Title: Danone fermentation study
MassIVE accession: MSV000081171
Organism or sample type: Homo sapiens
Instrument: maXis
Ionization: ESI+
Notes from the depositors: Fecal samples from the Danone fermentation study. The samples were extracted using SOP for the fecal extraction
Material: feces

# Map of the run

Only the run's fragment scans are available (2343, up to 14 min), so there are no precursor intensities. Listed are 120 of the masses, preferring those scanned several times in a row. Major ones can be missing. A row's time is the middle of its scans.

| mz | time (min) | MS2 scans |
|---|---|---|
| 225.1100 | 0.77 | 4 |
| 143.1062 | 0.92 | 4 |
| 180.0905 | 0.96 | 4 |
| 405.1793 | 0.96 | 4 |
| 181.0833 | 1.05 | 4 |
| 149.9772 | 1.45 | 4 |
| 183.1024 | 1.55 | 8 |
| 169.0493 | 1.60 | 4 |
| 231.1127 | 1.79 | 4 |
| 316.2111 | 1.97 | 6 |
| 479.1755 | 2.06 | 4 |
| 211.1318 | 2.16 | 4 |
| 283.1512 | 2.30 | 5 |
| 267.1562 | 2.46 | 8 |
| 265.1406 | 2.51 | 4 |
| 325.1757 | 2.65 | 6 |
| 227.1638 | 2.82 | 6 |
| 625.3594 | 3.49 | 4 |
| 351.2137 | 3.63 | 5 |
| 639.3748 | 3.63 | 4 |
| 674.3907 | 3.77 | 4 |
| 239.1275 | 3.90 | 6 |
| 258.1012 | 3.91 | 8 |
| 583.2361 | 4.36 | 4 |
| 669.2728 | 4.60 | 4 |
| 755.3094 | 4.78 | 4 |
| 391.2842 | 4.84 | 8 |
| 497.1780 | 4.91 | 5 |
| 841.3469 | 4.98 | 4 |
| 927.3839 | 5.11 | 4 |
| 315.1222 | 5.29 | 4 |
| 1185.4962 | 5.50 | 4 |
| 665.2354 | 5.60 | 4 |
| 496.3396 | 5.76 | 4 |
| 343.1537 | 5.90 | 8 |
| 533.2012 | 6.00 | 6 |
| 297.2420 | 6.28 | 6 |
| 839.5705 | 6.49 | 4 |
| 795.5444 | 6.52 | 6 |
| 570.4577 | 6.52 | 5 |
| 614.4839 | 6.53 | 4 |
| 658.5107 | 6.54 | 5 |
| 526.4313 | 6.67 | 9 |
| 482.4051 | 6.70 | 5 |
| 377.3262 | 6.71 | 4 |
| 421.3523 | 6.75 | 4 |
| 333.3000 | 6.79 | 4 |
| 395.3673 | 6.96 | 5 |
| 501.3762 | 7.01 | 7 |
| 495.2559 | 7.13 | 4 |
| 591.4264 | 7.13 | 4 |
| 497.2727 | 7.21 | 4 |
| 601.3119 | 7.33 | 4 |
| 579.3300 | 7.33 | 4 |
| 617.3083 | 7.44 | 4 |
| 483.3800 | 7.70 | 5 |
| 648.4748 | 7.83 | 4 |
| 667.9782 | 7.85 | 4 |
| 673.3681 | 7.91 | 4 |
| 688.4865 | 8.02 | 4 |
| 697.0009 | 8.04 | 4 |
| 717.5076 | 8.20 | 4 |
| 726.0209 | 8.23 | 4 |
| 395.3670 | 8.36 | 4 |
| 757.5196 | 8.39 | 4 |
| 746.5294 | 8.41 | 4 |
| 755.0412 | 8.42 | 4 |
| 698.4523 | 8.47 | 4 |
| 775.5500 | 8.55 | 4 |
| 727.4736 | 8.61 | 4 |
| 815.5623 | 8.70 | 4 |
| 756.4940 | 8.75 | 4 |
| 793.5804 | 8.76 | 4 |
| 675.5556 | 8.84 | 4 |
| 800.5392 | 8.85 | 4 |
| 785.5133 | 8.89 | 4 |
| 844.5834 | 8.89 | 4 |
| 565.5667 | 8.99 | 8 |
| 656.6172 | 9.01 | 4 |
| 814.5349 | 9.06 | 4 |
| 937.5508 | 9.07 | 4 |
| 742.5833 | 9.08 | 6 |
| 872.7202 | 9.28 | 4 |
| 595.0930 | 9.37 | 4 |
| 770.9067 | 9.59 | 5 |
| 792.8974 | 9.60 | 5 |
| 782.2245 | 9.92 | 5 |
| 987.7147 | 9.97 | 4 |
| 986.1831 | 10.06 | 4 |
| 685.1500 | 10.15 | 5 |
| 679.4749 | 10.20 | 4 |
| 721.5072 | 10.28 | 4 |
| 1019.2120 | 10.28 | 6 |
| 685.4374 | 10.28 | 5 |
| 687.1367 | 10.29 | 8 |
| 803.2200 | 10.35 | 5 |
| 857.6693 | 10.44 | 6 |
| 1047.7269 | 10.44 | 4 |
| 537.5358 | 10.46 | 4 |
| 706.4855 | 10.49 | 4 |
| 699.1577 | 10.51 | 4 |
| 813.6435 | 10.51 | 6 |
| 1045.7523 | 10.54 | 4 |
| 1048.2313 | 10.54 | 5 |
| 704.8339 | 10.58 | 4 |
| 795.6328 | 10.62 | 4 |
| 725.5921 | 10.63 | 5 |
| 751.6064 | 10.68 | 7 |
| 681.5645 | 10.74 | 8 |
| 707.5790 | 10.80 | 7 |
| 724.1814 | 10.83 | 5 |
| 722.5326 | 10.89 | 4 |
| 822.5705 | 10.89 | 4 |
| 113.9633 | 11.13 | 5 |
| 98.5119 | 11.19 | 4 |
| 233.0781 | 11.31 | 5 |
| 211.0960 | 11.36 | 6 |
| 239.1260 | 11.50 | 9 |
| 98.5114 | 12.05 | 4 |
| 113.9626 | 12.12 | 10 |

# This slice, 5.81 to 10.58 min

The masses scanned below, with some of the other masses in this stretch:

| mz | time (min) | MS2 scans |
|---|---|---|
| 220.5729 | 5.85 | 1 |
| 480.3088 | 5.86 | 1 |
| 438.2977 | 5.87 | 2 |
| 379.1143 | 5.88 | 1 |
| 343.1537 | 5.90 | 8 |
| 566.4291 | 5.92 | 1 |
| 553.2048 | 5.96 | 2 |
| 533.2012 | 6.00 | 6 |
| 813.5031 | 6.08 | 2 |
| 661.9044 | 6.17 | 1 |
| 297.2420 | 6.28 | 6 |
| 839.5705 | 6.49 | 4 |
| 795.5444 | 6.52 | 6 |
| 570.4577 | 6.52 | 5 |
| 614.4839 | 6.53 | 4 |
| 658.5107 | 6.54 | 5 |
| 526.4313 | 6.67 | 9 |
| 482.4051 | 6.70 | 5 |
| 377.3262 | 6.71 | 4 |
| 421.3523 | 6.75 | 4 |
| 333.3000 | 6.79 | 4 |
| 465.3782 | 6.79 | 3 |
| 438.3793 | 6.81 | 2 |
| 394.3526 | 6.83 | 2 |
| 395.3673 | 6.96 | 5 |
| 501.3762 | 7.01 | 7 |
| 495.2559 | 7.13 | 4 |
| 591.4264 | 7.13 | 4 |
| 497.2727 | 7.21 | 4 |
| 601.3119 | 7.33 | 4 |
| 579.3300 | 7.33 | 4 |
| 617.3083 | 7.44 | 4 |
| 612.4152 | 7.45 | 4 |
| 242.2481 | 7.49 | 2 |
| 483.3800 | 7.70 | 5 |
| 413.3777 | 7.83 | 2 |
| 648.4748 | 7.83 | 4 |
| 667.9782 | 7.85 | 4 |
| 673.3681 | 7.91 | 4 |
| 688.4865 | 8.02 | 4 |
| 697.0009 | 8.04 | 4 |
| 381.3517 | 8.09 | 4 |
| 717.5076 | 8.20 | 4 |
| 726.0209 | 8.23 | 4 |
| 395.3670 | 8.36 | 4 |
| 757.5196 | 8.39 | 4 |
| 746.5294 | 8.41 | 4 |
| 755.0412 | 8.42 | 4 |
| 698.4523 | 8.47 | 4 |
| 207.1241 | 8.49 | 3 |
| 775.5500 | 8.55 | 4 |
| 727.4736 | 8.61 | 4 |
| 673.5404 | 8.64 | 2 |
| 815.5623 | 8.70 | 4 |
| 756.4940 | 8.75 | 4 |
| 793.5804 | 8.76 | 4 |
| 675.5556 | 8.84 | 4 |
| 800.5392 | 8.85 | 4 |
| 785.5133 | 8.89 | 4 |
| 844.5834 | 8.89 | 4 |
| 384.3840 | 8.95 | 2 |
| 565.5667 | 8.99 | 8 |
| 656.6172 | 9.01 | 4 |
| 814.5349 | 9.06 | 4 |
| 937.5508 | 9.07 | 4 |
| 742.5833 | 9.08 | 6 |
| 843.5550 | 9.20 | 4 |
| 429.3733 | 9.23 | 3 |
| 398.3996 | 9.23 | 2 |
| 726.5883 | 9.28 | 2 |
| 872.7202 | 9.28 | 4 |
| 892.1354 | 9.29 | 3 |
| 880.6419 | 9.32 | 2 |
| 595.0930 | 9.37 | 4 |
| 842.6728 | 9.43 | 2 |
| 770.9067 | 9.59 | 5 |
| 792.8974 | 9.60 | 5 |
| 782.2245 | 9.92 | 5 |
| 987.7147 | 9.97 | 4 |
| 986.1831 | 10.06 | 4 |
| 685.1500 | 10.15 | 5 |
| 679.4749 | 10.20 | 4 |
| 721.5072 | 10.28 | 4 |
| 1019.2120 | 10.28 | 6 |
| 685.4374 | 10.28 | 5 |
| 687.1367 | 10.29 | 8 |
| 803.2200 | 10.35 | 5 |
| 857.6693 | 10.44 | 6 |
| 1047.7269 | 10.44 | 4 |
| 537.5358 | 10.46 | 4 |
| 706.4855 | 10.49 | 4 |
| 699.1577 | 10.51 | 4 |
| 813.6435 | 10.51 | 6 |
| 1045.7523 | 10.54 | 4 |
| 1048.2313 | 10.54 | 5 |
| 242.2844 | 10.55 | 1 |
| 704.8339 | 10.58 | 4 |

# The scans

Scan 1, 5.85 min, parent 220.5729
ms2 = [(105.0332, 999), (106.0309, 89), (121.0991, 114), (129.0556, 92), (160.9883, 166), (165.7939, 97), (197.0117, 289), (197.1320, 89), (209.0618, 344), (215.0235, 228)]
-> Not annotated.

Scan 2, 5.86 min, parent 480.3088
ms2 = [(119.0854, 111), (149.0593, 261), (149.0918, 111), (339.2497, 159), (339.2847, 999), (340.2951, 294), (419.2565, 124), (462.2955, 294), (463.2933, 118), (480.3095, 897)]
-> Ion formula C23H47NO7P+; adduct and structure open.

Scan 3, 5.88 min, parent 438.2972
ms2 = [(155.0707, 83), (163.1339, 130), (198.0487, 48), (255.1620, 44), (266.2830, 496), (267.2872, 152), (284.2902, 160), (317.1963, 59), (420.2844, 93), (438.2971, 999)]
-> Likely the lipid LPE O-16:1 (C21H44NO6P, [M+H]+).
Peak formulas, by exact mass: 438.2971 C21H45NO6P+ precursor; 420.2844 C21H43NO5P+ (H2O lost); 266.2830 C18H36N+; 155.0707 C8H11O3+

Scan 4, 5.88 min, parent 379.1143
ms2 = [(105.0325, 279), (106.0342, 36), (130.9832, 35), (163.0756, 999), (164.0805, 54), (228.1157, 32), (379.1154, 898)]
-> Ion C20H20NaO6+, likely [M+Na]+ of C20H20O6; structure open.
Ranked candidates for C20H20O6 [M+Na]+: CC(COC(=O)C(C)OC(=O)c1ccccc1)OC(=O)c1ccccc1 (in silico) 0.06; CC(COC(=O)c1ccccc1)OC(=O)C(C)OC(=O)c1ccccc1 (in silico) 0.04; other 0.90
Peak formulas, by exact mass: 379.1154 C20H20NaO6+ precursor; 163.0756 C10H11O2+; 105.0325 C7H5O+

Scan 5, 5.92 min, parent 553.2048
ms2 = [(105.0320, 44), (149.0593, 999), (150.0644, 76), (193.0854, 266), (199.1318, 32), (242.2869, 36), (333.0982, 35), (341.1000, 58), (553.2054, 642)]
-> [M+Na]+ of C28H34O10; best candidate, uncertain: bis[2-(2-benzoyloxyethoxy)ethyl] hexanedioate, O=C(CCCCC(=O)OCCOCCOC(=O)c1ccccc1)OCCOCCOC(=O)c1ccccc1.
Ranked candidates for C28H34O10 [M+Na]+: bis[2-(2-benzoyloxyethoxy)ethyl] hexanedioate, O=C(CCCCC(=O)OCCOCCOC(=O)c1ccccc1)OCCOCCOC(=O)c1ccccc1 0.53; other 0.47
Peak formulas, by exact mass: 553.2054 C28H34NaO10+ precursor; 193.0854 C11H13O3+; 149.0593 C9H9O2+

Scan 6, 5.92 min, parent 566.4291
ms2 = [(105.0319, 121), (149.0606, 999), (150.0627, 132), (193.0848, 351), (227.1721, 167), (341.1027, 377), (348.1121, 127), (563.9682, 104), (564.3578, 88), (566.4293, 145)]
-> Tentative composition C30H56N5O5+. This scan alone may not settle the call.

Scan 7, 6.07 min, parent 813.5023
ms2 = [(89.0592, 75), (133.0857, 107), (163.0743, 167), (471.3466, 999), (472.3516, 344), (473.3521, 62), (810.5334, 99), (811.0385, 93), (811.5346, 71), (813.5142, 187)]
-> Small ions: 133.0857 C6H13O3+, 89.0592 C4H9O2+.

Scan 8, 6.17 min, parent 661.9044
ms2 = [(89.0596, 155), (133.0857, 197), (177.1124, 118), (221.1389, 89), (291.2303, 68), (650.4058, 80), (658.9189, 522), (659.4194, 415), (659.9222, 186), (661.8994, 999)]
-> Small ions: 133.0857 C6H13O3+, 89.0596 C4H9O2+.

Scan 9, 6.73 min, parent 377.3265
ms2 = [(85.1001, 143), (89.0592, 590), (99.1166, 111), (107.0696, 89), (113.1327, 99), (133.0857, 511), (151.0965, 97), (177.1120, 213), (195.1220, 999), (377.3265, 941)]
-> Ion C21H45O5+, likely [M+H]+ of C21H44O5; structure open. Likely class: Organooxygen compounds.
Ranked candidates for C21H44O5 [M+H]+: 2-[2-[2-(2-tridecoxyethoxy)ethoxy]ethoxy]ethanol, CCCCCCCCCCCCCOCCOCCOCCOCCO 0.43; 2-[2-[2-[2-(11-methyldodecoxy)ethoxy]ethoxy]ethoxy]ethanol, CC(C)CCCCCCCCCCOCCOCCOCCOCCO 0.05; other 0.52
Peak formulas, by exact mass: 377.3265 C21H45O5+ precursor; 195.1220 C8H19O5+; 151.0965 C6H15O4+; 113.1327 C8H17+; 107.0696 C4H11O3+; 99.1166 C7H15+; 85.1001 C6H13+

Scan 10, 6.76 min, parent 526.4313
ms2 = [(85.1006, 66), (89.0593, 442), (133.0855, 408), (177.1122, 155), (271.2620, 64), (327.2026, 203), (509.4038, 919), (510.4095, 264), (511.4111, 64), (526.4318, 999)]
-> Ion C27H60NO8+, likely [M+NH4]+ of C27H56O8; structure open.
Ranked candidates for C27H56O8 [M+NH4]+: CCCCCCCCCCCCCOCCOCCOCCOCCOCCOCCOCCO 0.23; CC(C)CCCCCCCCCCOCCOCCOCCOCCOCCOCCOCCO 0.16; other 0.61
Peak formulas, by exact mass: 526.4318 C27H60NO8+ precursor; 509.4038 C27H57O8+ (NH3 lost); 271.2620 C17H35O2+; 85.1006 C6H13+

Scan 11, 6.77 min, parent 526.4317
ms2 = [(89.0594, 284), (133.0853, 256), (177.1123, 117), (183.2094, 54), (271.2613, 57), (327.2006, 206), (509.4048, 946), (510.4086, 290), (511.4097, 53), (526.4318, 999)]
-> Ion C27H60NO8+, likely [M+NH4]+ of C27H56O8; structure open. Likely class: Organooxygen compounds.
Ranked candidates for C27H56O8 [M+NH4]+: CCCCCCCCCCCCCOCCOCCOCCOCCOCCOCCOCCO 0.23; CC(C)CCCCCCCCCCOCCOCCOCCOCCOCCOCCOCCO 0.16; other 0.61
Peak formulas, by exact mass: 526.4318 C27H60NO8+ precursor; 509.4048 C27H57O8+ (NH3 lost); 327.2006 C14H31O8+; 271.2613 C17H35O2+; 183.2094 C13H27+

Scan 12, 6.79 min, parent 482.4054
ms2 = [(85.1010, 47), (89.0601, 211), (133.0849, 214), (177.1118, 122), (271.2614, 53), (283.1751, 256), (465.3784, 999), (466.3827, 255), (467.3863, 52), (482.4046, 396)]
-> Ion C25H56NO7+, likely [M+NH4]+ of C25H52O7; structure open. Likely class: Organooxygen compounds.
Ranked candidates for C25H52O7 [M+NH4]+: CCCCCCCCCCCCCOCCOCCOCCOCCOCCOCCO 0.33; CC(C)CCCCCCCCCCOCCOCCOCCOCCOCCOCCO 0.15; other 0.52
Peak formulas, by exact mass: 482.4046 C25H56NO7+ precursor; 465.3784 C25H53O7+ (NH3 lost); 283.1751 C12H27O7+; 85.1010 C6H13+

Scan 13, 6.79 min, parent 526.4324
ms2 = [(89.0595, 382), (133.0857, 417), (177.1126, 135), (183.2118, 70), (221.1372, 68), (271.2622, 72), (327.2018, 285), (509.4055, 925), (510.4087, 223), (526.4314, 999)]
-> Ion C27H60NO8+, likely [M+NH4]+ of C27H56O8; structure open. Likely class: Organooxygen compounds.
Ranked candidates for C27H56O8 [M+NH4]+: CCCCCCCCCCCCCOCCOCCOCCOCCOCCOCCOCCO 0.23; CC(C)CCCCCCCCCCOCCOCCOCCOCCOCCOCCOCCO 0.16; other 0.61
Peak formulas, by exact mass: 526.4314 C27H60NO8+ precursor; 509.4055 C27H57O8+ (NH3 lost); 327.2018 C14H31O8+; 271.2622 C17H35O2+

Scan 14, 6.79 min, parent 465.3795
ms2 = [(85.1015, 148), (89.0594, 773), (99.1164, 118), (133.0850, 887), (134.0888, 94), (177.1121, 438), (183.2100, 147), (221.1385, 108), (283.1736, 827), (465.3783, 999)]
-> Ion C25H53O7+, likely [M+H]+ of C25H52O7; structure open.
Ranked candidates for C25H52O7 [M+H]+: CCCCCCCCCCCCCOCCOCCOCCOCCOCCOCCO 0.34; CC(C)CCCCCCCCCCOCCOCCOCCOCCOCCOCCO 0.13; other 0.53
Peak formulas, by exact mass: 465.3783 C25H53O7+ precursor; 283.1736 C12H27O7+; 183.2100 C13H27+; 99.1164 C7H15+; 85.1015 C6H13+

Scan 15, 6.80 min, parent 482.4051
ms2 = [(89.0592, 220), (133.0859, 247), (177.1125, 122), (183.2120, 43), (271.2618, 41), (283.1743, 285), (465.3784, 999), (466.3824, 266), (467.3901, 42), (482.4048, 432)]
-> Ion C25H56NO7+, likely [M+NH4]+ of C25H52O7; structure open. Likely class: Organooxygen compounds.
Ranked candidates for C25H52O7 [M+NH4]+: CCCCCCCCCCCCCOCCOCCOCCOCCOCCOCCO 0.33; CC(C)CCCCCCCCCCOCCOCCOCCOCCOCCOCCO 0.15; other 0.52
Peak formulas, by exact mass: 482.4048 C25H56NO7+ precursor; 465.3784 C25H53O7+ (NH3 lost); 283.1743 C12H27O7+

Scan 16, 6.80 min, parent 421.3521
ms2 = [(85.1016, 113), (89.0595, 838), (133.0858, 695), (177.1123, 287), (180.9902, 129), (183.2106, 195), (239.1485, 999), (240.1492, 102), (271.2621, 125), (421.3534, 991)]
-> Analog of Laureth-5 (CCCCCCCCCCCCOCCOCCOCCOCCOCCO); mass difference +14.0157, +CH2. 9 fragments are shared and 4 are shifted. Formula C23H48O6, [M+H]+. Likely change: one more CH2 (methylated form or homolog). The formula is firmer than the structure.
Peak formulas, by exact mass: 421.3534 C23H49O6+ precursor; 239.1485 C10H23O6+; 183.2106 C13H27+; 85.1016 C6H13+

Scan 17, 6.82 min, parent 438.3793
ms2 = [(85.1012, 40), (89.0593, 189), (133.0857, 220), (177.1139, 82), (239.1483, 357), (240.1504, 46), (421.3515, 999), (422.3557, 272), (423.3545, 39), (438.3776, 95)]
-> Comes out with scan 16, and the two masses fit one molecule, C23H48O6, as [M+H]+ there and [M+NH4]+ here. The ion is then C23H52NO6+.
Ranked candidates for C23H48O6 [M+NH4]+: 2-[2-[2-[2-(2-tridecoxyethoxy)ethoxy]ethoxy]ethoxy]ethanol, CCCCCCCCCCCCCOCCOCCOCCOCCOCCO 0.37; CCCCCCCCCCC(C)COCCOCCOCCOCCOCCO (in silico) 0.03; other 0.60
Peak formulas, by exact mass: 438.3776 C23H52NO6+ precursor; 421.3515 C23H49O6+ (NH3 lost); 239.1483 C10H23O6+; 85.1012 C6H13+

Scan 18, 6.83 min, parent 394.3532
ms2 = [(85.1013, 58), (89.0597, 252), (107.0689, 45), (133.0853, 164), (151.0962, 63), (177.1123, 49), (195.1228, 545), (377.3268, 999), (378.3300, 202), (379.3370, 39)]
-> Ion C21H48NO5+, likely [M+NH4]+ of C21H44O5; structure open. Likely class: Organooxygen compounds.
Ranked candidates for C21H44O5 [M+NH4]+: 2-[2-[2-(2-tridecoxyethoxy)ethoxy]ethoxy]ethanol, CCCCCCCCCCCCCOCCOCCOCCOCCO 0.26; 2-[2-[2-[2-(11-methyldodecoxy)ethoxy]ethoxy]ethoxy]ethanol, CC(C)CCCCCCCCCCOCCOCCOCCOCCO 0.03; other 0.71
Peak formulas, by exact mass: 377.3268 C21H45O5+ (NH3 lost); 195.1228 C8H19O5+; 151.0962 C6H15O4+; 85.1013 C6H13+

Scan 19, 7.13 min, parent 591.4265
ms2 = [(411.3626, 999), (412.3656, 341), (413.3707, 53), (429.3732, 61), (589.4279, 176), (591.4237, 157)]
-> Ion C35H59O7+, likely [M+H]+ of C35H58O7; structure open.
Ranked candidates for C35H58O7 [M+H]+: CCC(CCC(C)C1CCC2C3C(=O)C=C4CC(OC5OC(CO)C(O)C(O)C5O)CCC4(C)C3CCC12C)C(C)C 0.47; other 0.53
Peak formulas, by exact mass: 591.4237 C35H59O7+ precursor; 429.3732 C29H49O2+; 411.3626 C29H47O+

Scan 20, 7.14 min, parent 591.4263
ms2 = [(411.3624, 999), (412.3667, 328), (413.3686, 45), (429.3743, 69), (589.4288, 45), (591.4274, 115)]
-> Ion C35H59O7+, likely [M+H]+ of C35H58O7; structure open.
Ranked candidates for C35H58O7 [M+H]+: CCC(CCC(C)C1CCC2C3C(=O)C=C4CC(OC5OC(CO)C(O)C(O)C5O)CCC4(C)C3CCC12C)C(C)C 0.47; other 0.53
Peak formulas, by exact mass: 591.4274 C35H59O7+ precursor; 411.3624 C29H47O+

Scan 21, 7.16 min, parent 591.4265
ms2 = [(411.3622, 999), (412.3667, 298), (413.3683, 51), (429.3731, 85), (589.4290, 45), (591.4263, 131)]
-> Ion C35H59O7+, likely [M+H]+ of C35H58O7; structure open.
Ranked candidates for C35H58O7 [M+H]+: CCC(CCC(C)C1CCC2C3C(=O)C=C4CC(OC5OC(CO)C(O)C(O)C5O)CCC4(C)C3CCC12C)C(C)C 0.47; other 0.53
Peak formulas, by exact mass: 591.4263 C35H59O7+ precursor; 429.3731 C29H49O2+; 411.3622 C29H47O+

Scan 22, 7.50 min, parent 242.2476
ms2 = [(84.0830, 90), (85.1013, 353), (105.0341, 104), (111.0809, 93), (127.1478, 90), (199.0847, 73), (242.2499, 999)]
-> Ion formula C15H32NO+; adduct and structure open.
Peak formulas, by exact mass: 242.2499 C15H32NO+ precursor; 127.1478 C9H19+; 111.0809 C7H11O+; 85.1013 C6H13+

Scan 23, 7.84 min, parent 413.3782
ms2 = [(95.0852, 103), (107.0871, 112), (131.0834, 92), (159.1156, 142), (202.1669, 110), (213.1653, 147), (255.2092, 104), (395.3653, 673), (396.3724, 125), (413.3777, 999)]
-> Ion formula C29H49O+; adduct and structure open. Likely class: Steroids and steroid derivatives.
Peak formulas, by exact mass: 413.3777 C29H49O+ precursor; 396.3724 C29H48+•; 395.3653 C29H47+ (H2O lost); 255.2092 C19H27+; 159.1156 C12H15+; 95.0852 C7H11+

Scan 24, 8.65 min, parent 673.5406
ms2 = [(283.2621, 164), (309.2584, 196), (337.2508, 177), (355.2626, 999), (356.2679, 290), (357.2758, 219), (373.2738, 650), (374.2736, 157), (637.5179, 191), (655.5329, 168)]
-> Ion C42H73O6+, likely [M+H]+ of C42H72O6; structure open.
Peak formulas, by exact mass: 637.5179 C42H69O4+ (2 H2O lost); 373.2738 C24H37O3+; 357.2758 C24H37O2+; 355.2626 C24H35O2+; 337.2508 C24H33O+; 309.2584 C23H33+; 283.2621 C18H35O2+

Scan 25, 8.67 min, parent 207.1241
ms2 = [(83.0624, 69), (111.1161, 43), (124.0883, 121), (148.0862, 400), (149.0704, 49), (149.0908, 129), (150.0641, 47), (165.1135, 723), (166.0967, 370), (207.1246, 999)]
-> Ion formula C10H15N4O+; adduct and structure open.
Peak formulas, by exact mass: 207.1246 C10H15N4O+ precursor; 166.0967 C8H12N3O+ (C2H3N lost); 165.1135 C8H13N4+ (C2H2O lost); 149.0704 C8H9N2O+ (C2H6N2 lost); 148.0862 C8H10N3+ (C2H5NO lost); 111.1161 C8H15+ (C2N4O lost)

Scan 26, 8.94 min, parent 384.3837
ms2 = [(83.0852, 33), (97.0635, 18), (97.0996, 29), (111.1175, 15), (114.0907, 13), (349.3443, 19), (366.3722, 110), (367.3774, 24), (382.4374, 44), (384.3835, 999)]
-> Ion formula C24H50NO2+; adduct and structure open. Likely class: Fatty Acyls.
Peak formulas, by exact mass: 384.3835 C24H50NO2+ precursor; 366.3722 C24H48NO+ (H2O lost); 349.3443 C24H45O+ (H2O + NH3 lost); 114.0907 C6H12NO+; 111.1175 C8H15+; 97.0635 C6H9O+; 83.0852 C6H11+

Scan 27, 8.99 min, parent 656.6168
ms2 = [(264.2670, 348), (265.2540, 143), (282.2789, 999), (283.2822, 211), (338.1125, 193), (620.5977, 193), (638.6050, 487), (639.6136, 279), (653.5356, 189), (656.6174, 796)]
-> Ion C40H82NO5+, likely [M+H]+ of C40H81NO5; structure open. Likely class: Sphingolipids.
Peak formulas, by exact mass: 656.6174 C40H82NO5+ precursor; 638.6050 C40H80NO4+ (H2O lost); 620.5977 C40H78NO3+ (2 H2O lost); 282.2789 C18H36NO+; 264.2670 C18H34N+

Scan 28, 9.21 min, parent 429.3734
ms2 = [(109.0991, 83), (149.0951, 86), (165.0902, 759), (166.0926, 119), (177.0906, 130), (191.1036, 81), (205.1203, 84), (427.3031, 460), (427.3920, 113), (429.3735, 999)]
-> Ion formula C29H49O2+; adduct and structure open. This scan alone may not settle the call.
Peak formulas, by exact mass: 429.3735 C29H49O2+ precursor; 177.0906 C11H13O2+; 165.0902 C10H13O2+; 149.0951 C10H13O+

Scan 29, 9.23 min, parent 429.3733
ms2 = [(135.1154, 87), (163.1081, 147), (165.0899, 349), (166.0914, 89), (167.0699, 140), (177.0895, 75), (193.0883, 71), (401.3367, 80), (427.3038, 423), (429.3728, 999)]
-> Ion formula C29H49O2+; adduct and structure open. This scan alone may not settle the call.

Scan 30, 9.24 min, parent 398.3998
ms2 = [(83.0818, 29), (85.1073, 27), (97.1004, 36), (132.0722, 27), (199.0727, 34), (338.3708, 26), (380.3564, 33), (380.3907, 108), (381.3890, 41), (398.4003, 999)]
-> Tentative composition C25H52NO2+. This scan alone may not settle the call.

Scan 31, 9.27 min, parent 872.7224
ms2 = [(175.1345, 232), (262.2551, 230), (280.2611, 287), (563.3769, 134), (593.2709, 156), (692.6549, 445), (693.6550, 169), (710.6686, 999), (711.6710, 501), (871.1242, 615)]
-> Ion formula C50H98NO10+; adduct and structure open. This scan alone may not settle the call.

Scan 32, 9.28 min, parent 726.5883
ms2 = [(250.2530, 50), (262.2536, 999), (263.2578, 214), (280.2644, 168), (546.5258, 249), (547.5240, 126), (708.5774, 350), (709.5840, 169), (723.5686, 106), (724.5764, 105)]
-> Tentatively the lipid HexCer 36:2;O2 (C42H79NO8, [M+H]+).
Peak formulas, by exact mass: 709.5840 C42H79NO7+•; 708.5774 C42H78NO7+ (H2O lost); 547.5240 C40H67+; 546.5258 C36H68NO2+; 262.2536 C18H32N+; 250.2530 C17H32N+

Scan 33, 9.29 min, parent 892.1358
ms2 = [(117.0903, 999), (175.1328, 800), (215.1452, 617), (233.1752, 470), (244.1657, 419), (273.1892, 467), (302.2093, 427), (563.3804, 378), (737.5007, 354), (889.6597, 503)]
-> Not annotated.

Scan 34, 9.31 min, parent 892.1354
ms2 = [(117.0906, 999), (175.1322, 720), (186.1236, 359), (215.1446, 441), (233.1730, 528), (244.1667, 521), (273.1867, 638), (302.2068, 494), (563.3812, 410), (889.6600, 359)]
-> Not annotated.

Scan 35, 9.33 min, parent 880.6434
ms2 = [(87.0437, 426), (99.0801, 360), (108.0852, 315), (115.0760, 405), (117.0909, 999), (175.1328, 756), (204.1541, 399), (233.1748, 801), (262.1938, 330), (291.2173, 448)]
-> Small ions: 117.0909 C6H13O2+, 87.0437 C4H7O2+.

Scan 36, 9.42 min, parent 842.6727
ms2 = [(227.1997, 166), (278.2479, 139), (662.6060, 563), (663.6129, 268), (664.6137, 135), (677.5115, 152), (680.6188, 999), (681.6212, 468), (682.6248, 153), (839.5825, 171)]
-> Ion C48H92NO10+, likely [M+H]+ of C48H91NO10; structure open. Likely class: Sphingolipids.
Peak formulas, by exact mass: 680.6188 C42H82NO5+; 664.6137 C46H80O2+•; 662.6060 C42H80NO4+; 278.2479 C18H32NO+; 227.1997 C14H27O2+

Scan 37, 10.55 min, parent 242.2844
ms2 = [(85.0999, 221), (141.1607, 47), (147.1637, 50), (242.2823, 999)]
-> Ion formula C16H36N+; adduct and structure open. Likely class: Organonitrogen compounds.
Peak formulas, by exact mass: 242.2823 C16H36N+ precursor; 85.0999 C6H13+

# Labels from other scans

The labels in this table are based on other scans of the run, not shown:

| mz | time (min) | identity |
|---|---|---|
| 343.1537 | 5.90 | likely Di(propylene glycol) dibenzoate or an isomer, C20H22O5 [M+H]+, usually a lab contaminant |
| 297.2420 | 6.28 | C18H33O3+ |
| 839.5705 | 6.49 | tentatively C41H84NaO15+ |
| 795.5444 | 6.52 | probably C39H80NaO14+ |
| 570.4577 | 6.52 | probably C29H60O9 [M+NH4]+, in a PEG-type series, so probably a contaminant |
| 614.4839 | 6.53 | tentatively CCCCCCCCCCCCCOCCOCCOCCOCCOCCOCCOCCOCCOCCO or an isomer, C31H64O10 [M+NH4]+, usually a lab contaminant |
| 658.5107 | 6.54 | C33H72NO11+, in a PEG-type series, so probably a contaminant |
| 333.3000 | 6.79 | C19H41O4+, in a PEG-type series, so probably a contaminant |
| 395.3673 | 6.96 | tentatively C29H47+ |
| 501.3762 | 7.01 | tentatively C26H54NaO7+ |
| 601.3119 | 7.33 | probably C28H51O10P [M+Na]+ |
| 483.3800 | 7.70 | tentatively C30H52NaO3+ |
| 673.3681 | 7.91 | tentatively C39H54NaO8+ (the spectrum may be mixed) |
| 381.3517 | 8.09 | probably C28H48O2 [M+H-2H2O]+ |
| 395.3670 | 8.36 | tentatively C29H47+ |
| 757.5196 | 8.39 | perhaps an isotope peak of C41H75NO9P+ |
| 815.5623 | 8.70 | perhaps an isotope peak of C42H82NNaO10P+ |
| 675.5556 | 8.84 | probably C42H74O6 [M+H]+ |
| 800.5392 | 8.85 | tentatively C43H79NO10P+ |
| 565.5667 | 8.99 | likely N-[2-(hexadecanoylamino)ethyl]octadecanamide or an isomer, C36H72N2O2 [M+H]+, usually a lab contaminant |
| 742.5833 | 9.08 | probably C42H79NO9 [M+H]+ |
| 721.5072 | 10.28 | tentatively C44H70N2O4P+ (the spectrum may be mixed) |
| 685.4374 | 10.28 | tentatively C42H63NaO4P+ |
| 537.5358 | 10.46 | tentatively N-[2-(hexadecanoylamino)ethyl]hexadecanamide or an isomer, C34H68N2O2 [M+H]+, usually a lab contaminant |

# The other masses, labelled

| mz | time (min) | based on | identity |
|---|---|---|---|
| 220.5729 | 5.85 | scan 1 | no label |
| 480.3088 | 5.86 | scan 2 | probably C23H47NO7P+ |
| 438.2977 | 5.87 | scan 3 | likely LPE O-16:1, C21H44NO6P [M+H]+ |
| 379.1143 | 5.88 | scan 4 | probably C20H20O6 [M+Na]+ |
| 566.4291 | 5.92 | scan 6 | tentatively C30H56N5O5+ |
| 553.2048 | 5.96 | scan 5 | tentatively bis[2-(2-benzoyloxyethoxy)ethyl] hexanedioate, C28H34O10 [M+Na]+, usually a lab contaminant |
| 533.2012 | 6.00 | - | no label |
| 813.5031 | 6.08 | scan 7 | no label |
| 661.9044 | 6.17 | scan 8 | no label |
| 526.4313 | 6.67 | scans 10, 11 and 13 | probably C27H56O8 [M+NH4]+, in a PEG-type series, so probably a contaminant |
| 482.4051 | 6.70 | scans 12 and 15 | probably C25H52O7 [M+NH4]+, in a PEG-type series, so probably a contaminant |
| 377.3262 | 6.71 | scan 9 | probably C21H44O5 [M+H]+, in a PEG-type series, so probably a contaminant |
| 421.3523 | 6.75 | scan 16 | probably C23H48O6 [M+H]+, in a PEG-type series, so probably a contaminant |
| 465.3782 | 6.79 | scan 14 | probably C25H52O7 [M+H]+, in a PEG-type series, so probably a contaminant |
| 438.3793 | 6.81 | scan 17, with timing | probably [M+NH4]+ of the molecule that gives 421.3523 (C23H48O6), in a PEG-type series, so probably a contaminant |
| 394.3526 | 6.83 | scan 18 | probably C21H44O5 [M+NH4]+, in a PEG-type series, so probably a contaminant |
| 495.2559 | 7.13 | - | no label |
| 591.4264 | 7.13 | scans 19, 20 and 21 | probably C35H58O7 [M+H]+ |
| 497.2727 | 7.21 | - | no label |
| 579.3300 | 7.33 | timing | probably [M+H]+ of the molecule that gives 601.3119 (C28H51O10P) |
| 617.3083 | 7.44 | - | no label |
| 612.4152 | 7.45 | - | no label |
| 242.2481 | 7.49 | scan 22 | C15H32NO+ |
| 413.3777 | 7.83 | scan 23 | C29H49O+ |
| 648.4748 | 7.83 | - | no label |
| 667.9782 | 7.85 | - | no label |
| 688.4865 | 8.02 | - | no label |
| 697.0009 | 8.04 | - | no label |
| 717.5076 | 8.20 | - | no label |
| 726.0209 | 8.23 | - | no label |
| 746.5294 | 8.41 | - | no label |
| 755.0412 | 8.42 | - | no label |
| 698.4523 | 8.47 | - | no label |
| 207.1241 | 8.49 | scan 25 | C10H15N4O+ |
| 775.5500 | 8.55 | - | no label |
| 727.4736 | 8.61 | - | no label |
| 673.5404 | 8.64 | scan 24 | probably C42H72O6 [M+H]+ |
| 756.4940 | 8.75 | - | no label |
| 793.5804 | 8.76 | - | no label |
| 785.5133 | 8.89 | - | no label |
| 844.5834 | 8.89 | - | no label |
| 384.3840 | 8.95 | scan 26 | C24H50NO2+ |
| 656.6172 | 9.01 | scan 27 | probably C40H81NO5 [M+H]+ |
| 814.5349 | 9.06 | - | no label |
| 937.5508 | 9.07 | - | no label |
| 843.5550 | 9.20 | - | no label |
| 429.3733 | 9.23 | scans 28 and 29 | probably C29H49O2+ |
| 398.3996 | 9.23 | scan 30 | tentatively C25H52NO2+ |
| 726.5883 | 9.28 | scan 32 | tentatively HexCer 36:2;O2, C42H79NO8 [M+H]+ |
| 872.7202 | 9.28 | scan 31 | probably C50H98NO10+ |
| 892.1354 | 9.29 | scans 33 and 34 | no label |
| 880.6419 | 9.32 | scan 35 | no label |
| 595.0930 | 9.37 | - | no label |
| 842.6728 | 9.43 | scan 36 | probably C48H91NO10 [M+H]+ |
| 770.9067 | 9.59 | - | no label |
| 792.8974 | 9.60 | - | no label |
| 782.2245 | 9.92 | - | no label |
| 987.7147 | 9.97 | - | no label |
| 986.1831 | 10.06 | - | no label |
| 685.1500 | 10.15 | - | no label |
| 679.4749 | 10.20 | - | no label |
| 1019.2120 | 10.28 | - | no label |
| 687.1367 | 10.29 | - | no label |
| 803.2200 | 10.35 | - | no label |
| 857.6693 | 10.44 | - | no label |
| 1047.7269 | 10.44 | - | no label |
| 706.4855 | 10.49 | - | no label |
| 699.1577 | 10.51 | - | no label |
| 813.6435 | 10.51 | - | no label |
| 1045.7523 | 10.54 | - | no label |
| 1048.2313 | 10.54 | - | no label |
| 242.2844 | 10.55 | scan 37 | C16H36N+ |
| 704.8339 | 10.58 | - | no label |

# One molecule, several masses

- At 6.75 min, 2 masses probably come from one molecule, C23H48O6, in a PEG-type series, so probably a contaminant: 421.3523 [M+H]+ and 438.3793 [M+NH4]+.
- At 7.33 min, 2 masses probably come from one molecule, C28H51O10P: 601.3119 [M+Na]+ and 579.3300 [M+H]+.